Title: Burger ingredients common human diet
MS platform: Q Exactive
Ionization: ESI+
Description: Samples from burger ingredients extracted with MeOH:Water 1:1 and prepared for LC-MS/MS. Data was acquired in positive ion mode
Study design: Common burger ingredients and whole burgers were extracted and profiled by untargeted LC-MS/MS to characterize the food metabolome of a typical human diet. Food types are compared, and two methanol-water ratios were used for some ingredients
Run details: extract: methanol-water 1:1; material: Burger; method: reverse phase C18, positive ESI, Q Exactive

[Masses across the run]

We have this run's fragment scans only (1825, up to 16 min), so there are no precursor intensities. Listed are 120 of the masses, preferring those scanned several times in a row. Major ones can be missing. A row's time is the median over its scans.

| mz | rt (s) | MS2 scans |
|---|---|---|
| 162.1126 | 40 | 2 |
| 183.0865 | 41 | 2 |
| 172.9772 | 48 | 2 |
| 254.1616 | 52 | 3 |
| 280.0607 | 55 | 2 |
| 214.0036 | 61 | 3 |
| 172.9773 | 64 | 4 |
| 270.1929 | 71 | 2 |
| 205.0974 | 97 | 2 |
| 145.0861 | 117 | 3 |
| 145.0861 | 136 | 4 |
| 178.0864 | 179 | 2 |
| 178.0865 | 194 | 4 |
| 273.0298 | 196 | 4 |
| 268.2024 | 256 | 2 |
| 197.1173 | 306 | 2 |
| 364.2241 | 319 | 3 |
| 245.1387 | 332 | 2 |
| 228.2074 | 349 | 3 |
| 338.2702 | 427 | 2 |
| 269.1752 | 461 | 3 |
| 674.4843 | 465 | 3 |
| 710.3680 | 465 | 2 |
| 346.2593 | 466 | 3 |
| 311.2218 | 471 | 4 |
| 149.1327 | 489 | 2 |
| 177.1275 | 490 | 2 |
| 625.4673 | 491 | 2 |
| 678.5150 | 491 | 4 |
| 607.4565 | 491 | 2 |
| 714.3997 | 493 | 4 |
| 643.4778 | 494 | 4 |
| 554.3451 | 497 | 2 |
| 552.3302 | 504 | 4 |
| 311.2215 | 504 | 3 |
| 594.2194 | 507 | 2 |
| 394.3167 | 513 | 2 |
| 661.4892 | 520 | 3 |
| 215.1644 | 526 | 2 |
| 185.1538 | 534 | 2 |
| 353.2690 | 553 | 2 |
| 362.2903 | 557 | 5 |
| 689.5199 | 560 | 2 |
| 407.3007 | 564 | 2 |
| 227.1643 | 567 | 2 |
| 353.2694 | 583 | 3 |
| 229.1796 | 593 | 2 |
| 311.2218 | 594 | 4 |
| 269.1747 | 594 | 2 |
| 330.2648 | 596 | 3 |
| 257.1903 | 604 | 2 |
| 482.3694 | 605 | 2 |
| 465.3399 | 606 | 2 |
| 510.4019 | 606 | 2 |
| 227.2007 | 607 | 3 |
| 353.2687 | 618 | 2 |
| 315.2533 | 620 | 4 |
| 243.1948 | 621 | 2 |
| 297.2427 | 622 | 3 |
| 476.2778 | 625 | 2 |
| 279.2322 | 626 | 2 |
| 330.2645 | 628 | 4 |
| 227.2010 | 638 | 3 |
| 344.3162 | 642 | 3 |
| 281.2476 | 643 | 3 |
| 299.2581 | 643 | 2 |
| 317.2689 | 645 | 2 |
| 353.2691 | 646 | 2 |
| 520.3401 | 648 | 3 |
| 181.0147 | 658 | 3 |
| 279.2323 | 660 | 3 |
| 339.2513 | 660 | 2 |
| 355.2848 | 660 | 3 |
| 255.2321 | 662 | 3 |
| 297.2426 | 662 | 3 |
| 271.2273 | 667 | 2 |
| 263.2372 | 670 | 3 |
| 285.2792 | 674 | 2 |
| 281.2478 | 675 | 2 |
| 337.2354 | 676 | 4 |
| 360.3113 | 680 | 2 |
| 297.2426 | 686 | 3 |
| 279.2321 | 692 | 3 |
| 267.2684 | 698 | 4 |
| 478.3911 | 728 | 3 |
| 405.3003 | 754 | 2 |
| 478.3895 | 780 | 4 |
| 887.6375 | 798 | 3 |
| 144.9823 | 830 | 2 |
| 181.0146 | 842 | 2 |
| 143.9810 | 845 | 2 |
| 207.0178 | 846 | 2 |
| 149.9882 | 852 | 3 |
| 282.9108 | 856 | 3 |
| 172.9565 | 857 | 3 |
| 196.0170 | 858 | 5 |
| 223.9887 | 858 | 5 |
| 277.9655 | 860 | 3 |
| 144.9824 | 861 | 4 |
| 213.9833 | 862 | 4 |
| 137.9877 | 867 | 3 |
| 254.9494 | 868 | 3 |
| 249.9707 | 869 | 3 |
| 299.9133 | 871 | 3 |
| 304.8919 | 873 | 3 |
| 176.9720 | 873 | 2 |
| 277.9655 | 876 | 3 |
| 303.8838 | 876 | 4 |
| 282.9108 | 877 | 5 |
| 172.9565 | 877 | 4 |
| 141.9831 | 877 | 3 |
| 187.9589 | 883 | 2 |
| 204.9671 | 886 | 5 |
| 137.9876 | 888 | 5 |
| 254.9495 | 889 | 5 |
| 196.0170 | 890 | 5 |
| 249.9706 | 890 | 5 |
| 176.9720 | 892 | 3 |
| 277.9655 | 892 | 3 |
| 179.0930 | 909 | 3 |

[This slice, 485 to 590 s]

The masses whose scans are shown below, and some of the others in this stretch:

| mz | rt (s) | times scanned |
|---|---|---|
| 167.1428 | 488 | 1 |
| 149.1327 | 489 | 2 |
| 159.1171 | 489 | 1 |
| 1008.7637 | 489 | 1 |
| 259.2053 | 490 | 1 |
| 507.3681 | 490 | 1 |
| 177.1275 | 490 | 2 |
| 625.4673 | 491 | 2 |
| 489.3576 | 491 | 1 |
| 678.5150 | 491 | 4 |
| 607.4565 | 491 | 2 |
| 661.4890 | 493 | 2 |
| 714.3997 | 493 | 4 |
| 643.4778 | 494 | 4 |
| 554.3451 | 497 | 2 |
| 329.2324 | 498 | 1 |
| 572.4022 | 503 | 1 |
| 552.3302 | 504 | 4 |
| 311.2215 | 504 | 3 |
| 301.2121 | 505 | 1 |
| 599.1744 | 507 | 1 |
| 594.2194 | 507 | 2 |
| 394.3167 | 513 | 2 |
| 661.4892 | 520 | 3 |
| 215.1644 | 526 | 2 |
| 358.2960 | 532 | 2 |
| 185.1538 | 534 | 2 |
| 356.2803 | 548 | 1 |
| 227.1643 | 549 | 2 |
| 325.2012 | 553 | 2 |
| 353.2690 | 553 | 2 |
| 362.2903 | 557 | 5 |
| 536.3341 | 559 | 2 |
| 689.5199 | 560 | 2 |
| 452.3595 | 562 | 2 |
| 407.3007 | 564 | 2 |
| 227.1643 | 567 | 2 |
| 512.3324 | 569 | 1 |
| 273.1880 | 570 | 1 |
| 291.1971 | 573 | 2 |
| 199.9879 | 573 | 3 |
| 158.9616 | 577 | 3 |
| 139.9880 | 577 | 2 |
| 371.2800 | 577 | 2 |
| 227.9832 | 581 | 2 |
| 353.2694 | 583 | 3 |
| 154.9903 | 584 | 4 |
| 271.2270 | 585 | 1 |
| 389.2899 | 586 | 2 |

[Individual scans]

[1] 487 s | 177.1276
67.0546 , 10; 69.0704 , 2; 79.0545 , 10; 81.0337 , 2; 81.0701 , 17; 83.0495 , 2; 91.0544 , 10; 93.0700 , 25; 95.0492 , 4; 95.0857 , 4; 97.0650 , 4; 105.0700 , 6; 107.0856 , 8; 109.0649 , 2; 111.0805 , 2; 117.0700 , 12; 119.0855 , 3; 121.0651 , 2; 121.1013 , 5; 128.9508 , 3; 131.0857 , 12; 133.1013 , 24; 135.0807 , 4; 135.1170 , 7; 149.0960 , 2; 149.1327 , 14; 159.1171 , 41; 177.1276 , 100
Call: The ion is C12H17O+. Confidence 1.00.
Annotated peaks: 67.0546 = C5H7+; 69.0704 = C5H9+; 79.0545 = C6H7+ (loss of C6H10O); 81.0337 = C5H5O+ (loss of C7H12); 81.0701 = C6H9+ (loss of C6H8O); 83.0495 = C5H7O+ (loss of C7H10); 91.0544 = C7H7+ (loss of C5H10O); 93.0700 = C7H9+ (loss of C5H8O); 95.0492 = C6H7O+ (loss of C6H10); 95.0857 = C7H11+ (loss of C5H6O); 97.0650 = C6H9O+ (loss of C6H8); 105.0700 = C8H9+ (loss of C4H8O); 107.0856 = C8H11+ (loss of C4H6O); 109.0649 = C7H9O+ (loss of C5H8); 117.0700 = C9H9+ (loss of C3H8O); 119.0855 = C9H11+ (loss of C3H6O); 121.1013 = C9H13+ (loss of C3H4O); 131.0857 = C10H11+ (loss of C2H6O); 133.1013 = C10H13+ (loss of C2H4O); 135.0807 = C9H11O+ (loss of C3H6); 135.1170 = C10H15+ (loss of C2H2O); 149.0960 = C10H13O+ (loss of C2H4); 149.1327 = C11H17+ (loss of CO); 159.1171 = C12H15+ (loss of H2O); 177.1276 = C12H17O+ precursor

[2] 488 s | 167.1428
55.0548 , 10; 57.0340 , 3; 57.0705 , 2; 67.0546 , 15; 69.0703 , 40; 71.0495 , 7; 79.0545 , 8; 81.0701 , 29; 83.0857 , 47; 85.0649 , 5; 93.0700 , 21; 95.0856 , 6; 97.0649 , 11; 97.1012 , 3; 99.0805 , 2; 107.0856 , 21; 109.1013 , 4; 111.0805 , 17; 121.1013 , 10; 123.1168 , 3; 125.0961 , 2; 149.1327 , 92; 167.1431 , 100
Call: The ion is C11H19O+. Confidence 1.00.
Annotated peaks: 55.0548 = C4H7+; 67.0546 = C5H7+; 69.0703 = C5H9+ (loss of C6H10O); 71.0495 = C4H7O+ (loss of C7H12); 79.0545 = C6H7+ (loss of C5H12O); 81.0701 = C6H9+ (loss of C5H10O); 83.0857 = C6H11+ (loss of C5H8O); 85.0649 = C5H9O+ (loss of C6H10); 93.0700 = C7H9+ (loss of C4H10O); 95.0856 = C7H11+ (loss of C4H8O); 97.0649 = C6H9O+ (loss of C5H10); 107.0856 = C8H11+ (loss of C3H8O); 109.1013 = C8H13+ (loss of C3H6O); 111.0805 = C7H11O+ (loss of C4H8); 121.1013 = C9H13+ (loss of C2H6O); 149.1327 = C11H17+ (loss of H2O); 167.1431 = C11H19O+ precursor

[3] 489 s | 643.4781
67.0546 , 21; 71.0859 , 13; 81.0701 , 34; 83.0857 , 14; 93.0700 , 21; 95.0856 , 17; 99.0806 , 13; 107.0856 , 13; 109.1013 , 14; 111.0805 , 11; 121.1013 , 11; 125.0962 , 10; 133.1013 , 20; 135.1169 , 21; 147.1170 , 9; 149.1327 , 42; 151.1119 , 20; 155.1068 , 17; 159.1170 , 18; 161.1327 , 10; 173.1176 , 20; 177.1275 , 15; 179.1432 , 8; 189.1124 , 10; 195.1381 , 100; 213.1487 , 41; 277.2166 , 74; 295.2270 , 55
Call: The ion is C36H67O9+. Another ion of the same compound would help confirm this. Confidence 0.91.
Annotated peaks: 67.0546 = C5H7+; 71.0859 = C5H11+; 81.0701 = C6H9+; 83.0857 = C6H11+; 93.0700 = C7H9+; 95.0856 = C7H11+; 99.0806 = C6H11O+; 107.0856 = C8H11+; 109.1013 = C8H13+; 111.0805 = C7H11O+; 121.1013 = C9H13+; 125.0962 = C8H13O+; 133.1013 = C10H13+; 135.1169 = C10H15+; 147.1170 = C11H15+; 149.1327 = C11H17+; 151.1119 = C10H15O+; 155.1068 = C9H15O2+; 159.1170 = C12H15+; 161.1327 = C12H17+; 173.1176 = C9H17O3+; 177.1275 = C12H17O+; 179.1432 = C12H19O+; 189.1124 = C9H17O4+; 195.1381 = C12H19O2+; 213.1487 = C12H21O3+; 277.2166 = C18H29O2+; 295.2270 = C18H31O3+

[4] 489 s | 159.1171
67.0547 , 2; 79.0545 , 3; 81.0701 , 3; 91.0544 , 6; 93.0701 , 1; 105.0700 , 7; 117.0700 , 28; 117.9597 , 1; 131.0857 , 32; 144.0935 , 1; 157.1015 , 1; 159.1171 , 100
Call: The ion is C12H15+. Confidence 1.00.
Annotated peaks: 67.0547 = C5H7+ (loss of C7H8); 79.0545 = C6H7+ (loss of C6H8); 81.0701 = C6H9+ (loss of C6H6); 91.0544 = C7H7+ (loss of C5H8); 93.0701 = C7H9+ (loss of C5H6); 105.0700 = C8H9+ (loss of C4H6); 117.0700 = C9H9+ (loss of C3H6); 131.0857 = C10H11+ (loss of C2H4); 159.1171 = C12H15+ precursor

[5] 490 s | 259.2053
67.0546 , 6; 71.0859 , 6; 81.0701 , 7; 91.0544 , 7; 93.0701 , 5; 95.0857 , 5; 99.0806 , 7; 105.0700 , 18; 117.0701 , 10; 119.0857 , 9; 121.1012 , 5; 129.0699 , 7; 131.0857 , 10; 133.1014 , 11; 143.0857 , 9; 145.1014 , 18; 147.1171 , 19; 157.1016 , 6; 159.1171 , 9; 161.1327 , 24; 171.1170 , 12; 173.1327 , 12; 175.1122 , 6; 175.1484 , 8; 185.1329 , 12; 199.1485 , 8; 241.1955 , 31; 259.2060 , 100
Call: The ion is C18H27O+. Confidence 1.00. Class: Fatty Acyls.
Annotated peaks: 67.0546 = C5H7+; 71.0859 = C5H11+; 81.0701 = C6H9+; 91.0544 = C7H7+; 93.0701 = C7H9+; 95.0857 = C7H11+; 99.0806 = C6H11O+; 105.0700 = C8H9+; 117.0701 = C9H9+; 119.0857 = C9H11+; 121.1012 = C9H13+; 129.0699 = C10H9+; 131.0857 = C10H11+; 133.1014 = C10H13+; 143.0857 = C11H11+; 145.1014 = C11H13+; 147.1171 = C11H15+; 157.1016 = C12H13+; 159.1171 = C12H15+; 161.1327 = C12H17+ (loss of C6H10O); 171.1170 = C13H15+ (loss of C5H12O); 173.1327 = C13H17+ (loss of C5H10O); 175.1122 = C12H15O+ (loss of C6H12); 175.1484 = C13H19+ (loss of C5H8O); 185.1329 = C14H17+ (loss of C4H10O); 199.1485 = C15H19+ (loss of C3H8O); 241.1955 = C18H25+ (loss of H2O); 259.2060 = C18H27O+ precursor

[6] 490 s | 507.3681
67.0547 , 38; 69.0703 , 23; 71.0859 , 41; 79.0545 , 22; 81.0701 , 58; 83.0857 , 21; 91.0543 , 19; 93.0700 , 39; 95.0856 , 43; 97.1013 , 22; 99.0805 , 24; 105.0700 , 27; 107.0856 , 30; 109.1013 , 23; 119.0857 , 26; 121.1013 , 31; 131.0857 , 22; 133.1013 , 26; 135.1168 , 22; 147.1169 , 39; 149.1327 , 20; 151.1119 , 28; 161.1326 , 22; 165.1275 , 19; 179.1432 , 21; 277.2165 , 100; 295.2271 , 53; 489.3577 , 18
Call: The ion is C30H51O6+. Confidence 0.98.
Annotated peaks: 67.0547 = C5H7+; 69.0703 = C5H9+; 71.0859 = C5H11+; 79.0545 = C6H7+; 81.0701 = C6H9+; 83.0857 = C6H11+; 91.0543 = C7H7+; 93.0700 = C7H9+; 95.0856 = C7H11+; 97.1013 = C7H13+; 99.0805 = C6H11O+; 105.0700 = C8H9+; 107.0856 = C8H11+; 109.1013 = C8H13+; 119.0857 = C9H11+; 121.1013 = C9H13+; 131.0857 = C10H11+; 133.1013 = C10H13+; 135.1168 = C10H15+; 147.1169 = C11H15+; 149.1327 = C11H17+; 151.1119 = C10H15O+; 161.1326 = C12H17+; 165.1275 = C11H17O+; 179.1432 = C12H19O+; 277.2165 = C18H29O2+; 295.2271 = C18H31O3+; 489.3577 = C30H49O5+ (loss of H2O)

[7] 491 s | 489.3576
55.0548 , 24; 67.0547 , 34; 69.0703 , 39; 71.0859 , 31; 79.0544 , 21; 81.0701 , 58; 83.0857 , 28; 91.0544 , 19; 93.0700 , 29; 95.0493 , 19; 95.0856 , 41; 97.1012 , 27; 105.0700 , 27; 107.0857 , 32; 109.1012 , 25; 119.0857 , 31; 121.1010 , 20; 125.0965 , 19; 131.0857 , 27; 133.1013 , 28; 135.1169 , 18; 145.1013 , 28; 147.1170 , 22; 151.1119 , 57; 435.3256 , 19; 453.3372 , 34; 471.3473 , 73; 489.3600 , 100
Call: The ion is C30H49O5+. Confidence 0.99.
Annotated peaks: 55.0548 = C4H7+; 67.0547 = C5H7+; 69.0703 = C5H9+; 71.0859 = C5H11+; 79.0544 = C6H7+; 81.0701 = C6H9+; 83.0857 = C6H11+; 91.0544 = C7H7+; 93.0700 = C7H9+; 95.0493 = C6H7O+; 95.0856 = C7H11+; 97.1012 = C7H13+; 105.0700 = C8H9+; 107.0857 = C8H11+; 109.1012 = C8H13+; 119.0857 = C9H11+; 121.1010 = C9H13+; 125.0965 = C8H13O+; 131.0857 = C10H11+; 133.1013 = C10H13+; 135.1169 = C10H15+; 145.1013 = C11H13+; 147.1170 = C11H15+; 151.1119 = C10H15O+; 435.3256 = C30H43O2+ (loss of 3 H2O); 453.3372 = C30H45O3+ (loss of 2 H2O); 471.3473 = C30H47O4+ (loss of H2O); 489.3600 = C30H49O5+ precursor

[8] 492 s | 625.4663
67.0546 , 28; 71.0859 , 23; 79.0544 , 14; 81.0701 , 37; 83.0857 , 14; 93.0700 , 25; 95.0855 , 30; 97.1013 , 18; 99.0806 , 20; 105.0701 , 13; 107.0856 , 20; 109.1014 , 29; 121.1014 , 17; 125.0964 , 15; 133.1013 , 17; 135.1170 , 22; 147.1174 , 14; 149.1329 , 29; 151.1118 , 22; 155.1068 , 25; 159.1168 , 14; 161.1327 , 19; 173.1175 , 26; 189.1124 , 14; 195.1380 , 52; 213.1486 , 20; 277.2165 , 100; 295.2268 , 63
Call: The ion is C36H65O8+. Confidence 0.96.
Annotated peaks: 67.0546 = C5H7+; 71.0859 = C5H11+; 79.0544 = C6H7+; 81.0701 = C6H9+; 83.0857 = C6H11+; 93.0700 = C7H9+; 95.0855 = C7H11+; 97.1013 = C7H13+; 99.0806 = C6H11O+; 105.0701 = C8H9+; 107.0856 = C8H11+; 109.1014 = C8H13+; 121.1014 = C9H13+; 125.0964 = C8H13O+; 133.1013 = C10H13+; 135.1170 = C10H15+; 147.1174 = C11H15+; 149.1329 = C11H17+; 151.1118 = C10H15O+; 155.1068 = C9H15O2+; 159.1168 = C12H15+; 161.1327 = C12H17+; 173.1175 = C9H17O3+; 189.1124 = C9H17O4+; 195.1380 = C12H19O2+; 213.1486 = C12H21O3+; 277.2165 = C18H29O2+; 295.2268 = C18H31O3+

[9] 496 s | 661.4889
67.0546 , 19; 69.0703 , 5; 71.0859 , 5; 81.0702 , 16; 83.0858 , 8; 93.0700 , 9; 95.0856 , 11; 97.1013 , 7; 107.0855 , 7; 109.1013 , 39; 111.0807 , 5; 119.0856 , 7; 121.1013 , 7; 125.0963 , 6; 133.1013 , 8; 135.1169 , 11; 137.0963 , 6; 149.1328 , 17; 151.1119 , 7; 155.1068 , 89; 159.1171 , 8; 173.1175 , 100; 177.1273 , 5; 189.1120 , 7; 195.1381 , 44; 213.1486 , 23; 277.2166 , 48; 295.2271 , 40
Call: The ion is C36H69O10+. Confidence 0.92.
Annotated peaks: 67.0546 = C5H7+; 69.0703 = C5H9+; 71.0859 = C5H11+; 81.0702 = C6H9+; 83.0858 = C6H11+; 93.0700 = C7H9+; 95.0856 = C7H11+; 97.1013 = C7H13+; 107.0855 = C8H11+; 109.1013 = C8H13+; 111.0807 = C7H11O+; 119.0856 = C9H11+; 121.1013 = C9H13+; 125.0963 = C8H13O+; 133.1013 = C10H13+; 135.1169 = C10H15+; 137.0963 = C9H13O+; 149.1328 = C11H17+; 151.1119 = C10H15O+; 155.1068 = C9H15O2+; 159.1171 = C12H15+; 173.1175 = C9H17O3+; 177.1273 = C12H17O+; 189.1120 = C9H17O4+; 195.1381 = C12H19O2+; 213.1486 = C12H21O3+; 277.2166 = C18H29O2+; 295.2271 = C18H31O3+

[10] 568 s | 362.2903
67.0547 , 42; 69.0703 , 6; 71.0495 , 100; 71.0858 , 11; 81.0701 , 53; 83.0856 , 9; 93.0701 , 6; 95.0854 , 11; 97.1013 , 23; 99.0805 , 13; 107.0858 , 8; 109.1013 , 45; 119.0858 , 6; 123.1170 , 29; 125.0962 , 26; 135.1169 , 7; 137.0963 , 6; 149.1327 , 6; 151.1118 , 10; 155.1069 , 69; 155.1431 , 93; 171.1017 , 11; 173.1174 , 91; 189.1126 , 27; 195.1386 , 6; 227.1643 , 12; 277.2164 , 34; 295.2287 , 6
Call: A weak lead: FA 19:1;O3, C19H36O5, [M+NH4]+. Confidence 0.65.
Annotated peaks: 67.0547 = C5H7+; 69.0703 = C5H9+; 71.0495 = C4H7O+; 71.0858 = C5H11+; 81.0701 = C6H9+; 83.0856 = C6H11+; 93.0701 = C7H9+; 95.0854 = C7H11+; 97.1013 = C7H13+; 99.0805 = C6H11O+; 107.0858 = C8H11+; 109.1013 = C8H13+; 119.0858 = C9H11+; 123.1170 = C9H15+; 125.0962 = C8H13O+; 135.1169 = C10H15+; 137.0963 = C9H13O+; 149.1327 = C11H17+; 151.1118 = C10H15O+; 155.1069 = C9H15O2+; 155.1431 = C10H19O+; 171.1017 = C9H15O3+; 173.1174 = C9H17O3+; 189.1126 = C9H17O4+; 195.1386 = C12H19O2+; 277.2164 = C18H29O2+

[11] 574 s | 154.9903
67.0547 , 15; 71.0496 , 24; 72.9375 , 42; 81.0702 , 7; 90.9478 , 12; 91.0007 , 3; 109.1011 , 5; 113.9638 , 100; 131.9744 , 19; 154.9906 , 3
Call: Likely inorganic or metal-containing ion. Confidence 0.80.

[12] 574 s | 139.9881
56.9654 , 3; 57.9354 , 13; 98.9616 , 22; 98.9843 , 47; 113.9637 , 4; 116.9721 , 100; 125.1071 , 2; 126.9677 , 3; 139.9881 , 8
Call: Likely inorganic or metal-containing ion. Confidence 0.80.

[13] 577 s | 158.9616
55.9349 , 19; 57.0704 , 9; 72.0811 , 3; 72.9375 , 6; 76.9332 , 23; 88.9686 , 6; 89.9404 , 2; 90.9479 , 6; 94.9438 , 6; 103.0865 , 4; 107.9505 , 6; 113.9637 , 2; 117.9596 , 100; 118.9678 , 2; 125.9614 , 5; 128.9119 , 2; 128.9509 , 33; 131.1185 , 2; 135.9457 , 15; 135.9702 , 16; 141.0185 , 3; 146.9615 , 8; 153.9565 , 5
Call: Likely salt cluster ion. Confidence 0.80.

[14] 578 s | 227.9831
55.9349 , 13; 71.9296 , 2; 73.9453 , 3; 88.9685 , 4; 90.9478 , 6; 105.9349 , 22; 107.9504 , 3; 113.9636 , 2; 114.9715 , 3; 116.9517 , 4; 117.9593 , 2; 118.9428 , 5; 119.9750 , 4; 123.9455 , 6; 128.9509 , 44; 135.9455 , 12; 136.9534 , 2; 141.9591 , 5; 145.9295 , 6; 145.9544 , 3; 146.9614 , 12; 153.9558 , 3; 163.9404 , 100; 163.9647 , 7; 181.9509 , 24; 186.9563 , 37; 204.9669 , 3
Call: Likely inorganic or metal-containing ion. Confidence 0.80.

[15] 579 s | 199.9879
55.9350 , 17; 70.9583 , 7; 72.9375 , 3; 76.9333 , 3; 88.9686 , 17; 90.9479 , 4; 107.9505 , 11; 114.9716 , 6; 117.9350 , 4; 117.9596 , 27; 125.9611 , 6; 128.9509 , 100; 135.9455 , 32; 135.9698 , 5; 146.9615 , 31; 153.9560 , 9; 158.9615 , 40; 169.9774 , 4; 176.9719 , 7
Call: Likely inorganic or metal-containing ion. Confidence 0.80.

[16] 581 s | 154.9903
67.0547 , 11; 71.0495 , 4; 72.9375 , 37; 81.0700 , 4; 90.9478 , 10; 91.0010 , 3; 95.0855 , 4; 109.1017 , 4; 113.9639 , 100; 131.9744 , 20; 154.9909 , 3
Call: Likely inorganic or metal-containing ion. Confidence 0.80.

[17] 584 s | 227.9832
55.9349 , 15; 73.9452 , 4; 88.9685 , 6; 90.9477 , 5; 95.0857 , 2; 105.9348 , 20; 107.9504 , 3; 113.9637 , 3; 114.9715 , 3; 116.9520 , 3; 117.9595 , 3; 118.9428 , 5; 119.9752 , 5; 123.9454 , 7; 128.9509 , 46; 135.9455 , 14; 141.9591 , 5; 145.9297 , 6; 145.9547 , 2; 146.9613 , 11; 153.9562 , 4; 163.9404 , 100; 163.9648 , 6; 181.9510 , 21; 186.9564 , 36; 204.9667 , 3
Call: Likely inorganic or metal-containing ion. Confidence 0.80.

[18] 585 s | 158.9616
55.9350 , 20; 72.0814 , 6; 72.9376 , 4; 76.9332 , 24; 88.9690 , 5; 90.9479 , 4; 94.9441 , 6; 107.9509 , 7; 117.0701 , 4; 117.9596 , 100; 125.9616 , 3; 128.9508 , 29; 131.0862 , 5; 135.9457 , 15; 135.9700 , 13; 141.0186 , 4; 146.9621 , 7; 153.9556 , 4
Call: Likely salt cluster ion. Confidence 0.80.

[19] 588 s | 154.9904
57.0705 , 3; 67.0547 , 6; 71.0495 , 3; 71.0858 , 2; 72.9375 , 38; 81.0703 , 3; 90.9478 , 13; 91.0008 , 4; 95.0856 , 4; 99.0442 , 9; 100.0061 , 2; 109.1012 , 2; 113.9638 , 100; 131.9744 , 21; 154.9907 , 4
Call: Likely inorganic or metal-containing ion. Confidence 0.80.

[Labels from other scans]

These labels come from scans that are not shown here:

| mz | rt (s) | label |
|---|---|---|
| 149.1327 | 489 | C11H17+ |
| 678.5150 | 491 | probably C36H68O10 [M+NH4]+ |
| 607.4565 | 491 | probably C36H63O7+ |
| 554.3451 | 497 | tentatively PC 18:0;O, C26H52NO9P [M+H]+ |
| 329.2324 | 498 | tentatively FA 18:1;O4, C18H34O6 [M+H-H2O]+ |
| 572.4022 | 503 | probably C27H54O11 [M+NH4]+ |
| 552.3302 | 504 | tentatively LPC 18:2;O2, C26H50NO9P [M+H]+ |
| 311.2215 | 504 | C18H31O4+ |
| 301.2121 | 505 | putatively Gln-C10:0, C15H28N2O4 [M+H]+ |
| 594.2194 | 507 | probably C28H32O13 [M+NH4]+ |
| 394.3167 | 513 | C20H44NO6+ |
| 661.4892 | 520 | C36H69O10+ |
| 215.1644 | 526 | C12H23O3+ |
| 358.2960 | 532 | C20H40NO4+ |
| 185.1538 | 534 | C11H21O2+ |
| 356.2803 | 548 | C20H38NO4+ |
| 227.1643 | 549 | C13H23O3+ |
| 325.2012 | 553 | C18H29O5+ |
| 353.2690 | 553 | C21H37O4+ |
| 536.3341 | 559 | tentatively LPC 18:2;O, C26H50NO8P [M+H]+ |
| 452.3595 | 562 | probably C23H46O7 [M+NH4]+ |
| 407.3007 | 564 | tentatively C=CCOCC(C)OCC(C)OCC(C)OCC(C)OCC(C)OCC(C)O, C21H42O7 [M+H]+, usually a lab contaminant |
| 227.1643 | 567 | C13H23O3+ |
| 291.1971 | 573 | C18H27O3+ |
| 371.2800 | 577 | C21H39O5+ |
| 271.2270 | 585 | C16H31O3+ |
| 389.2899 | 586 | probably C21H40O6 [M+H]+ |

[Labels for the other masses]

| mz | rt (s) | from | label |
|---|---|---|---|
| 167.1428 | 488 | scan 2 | C11H19O+ |
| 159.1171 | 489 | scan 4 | C12H15+ |
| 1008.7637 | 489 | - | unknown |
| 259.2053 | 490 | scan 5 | C18H27O+ |
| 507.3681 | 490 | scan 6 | C30H51O6+ |
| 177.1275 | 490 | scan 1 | C12H17O+ |
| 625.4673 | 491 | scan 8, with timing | probably [M+H-2H2O]+ of the molecule that gives 678.5150 (C36H68O10) |
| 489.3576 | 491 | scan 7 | C30H49O5+ |
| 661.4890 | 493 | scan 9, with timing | probably [M+H]+ of the molecule that gives 678.5150 (C36H68O10) |
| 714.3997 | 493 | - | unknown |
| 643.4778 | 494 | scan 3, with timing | probably [M+H-H2O]+ of the molecule that gives 678.5150 (C36H68O10) |
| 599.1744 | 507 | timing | probably [M+Na]+ of the molecule that gives 594.2194 (C28H32O13) |
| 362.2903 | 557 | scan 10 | tentatively FA 19:1;O3, C19H36O5 [M+NH4]+ |
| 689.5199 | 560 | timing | probably [2M+H]+ of the molecule that gives 362.2903 (tentatively FA 19:1;O3) |
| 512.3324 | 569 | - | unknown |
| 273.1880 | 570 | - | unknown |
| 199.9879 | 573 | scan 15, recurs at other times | probably an inorganic or metal-containing ion (perhaps background, or a peak's tail) |
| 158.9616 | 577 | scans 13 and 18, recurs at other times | probably a salt cluster ion (perhaps background, or a peak's tail) |
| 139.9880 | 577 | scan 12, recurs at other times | probably an inorganic or metal-containing ion (perhaps background, or a peak's tail) |
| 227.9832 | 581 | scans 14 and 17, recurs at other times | probably an inorganic or metal-containing ion (perhaps background, or a peak's tail) |
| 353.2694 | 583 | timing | probably [M+H-2H2O]+ of the molecule that gives 389.2899 (C21H40O6) |
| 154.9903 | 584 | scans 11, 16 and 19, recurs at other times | probably an inorganic or metal-containing ion (perhaps background, or a peak's tail) |

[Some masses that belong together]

- At 491 s, 4 masses probably come from one molecule, C36H68O10: 678.5150 [M+NH4]+, 661.4890 [M+H]+, 643.4778 [M+H-H2O]+ and 625.4673 [M+H-2H2O]+.
- At 507 s, 2 masses probably come from one molecule, C28H32O13: 594.2194 [M+NH4]+ and 599.1744 [M+Na]+.
- At 557 s, 2 masses probably come from one molecule, tentatively FA 19:1;O3 (C19H36O5): 362.2903 [M+NH4]+ and 689.5199 [2M+H]+.
- At 586 s, 2 masses probably come from one molecule, C21H40O6: 389.2899 [M+H]+ and 353.2694 [M+H-2H2O]+.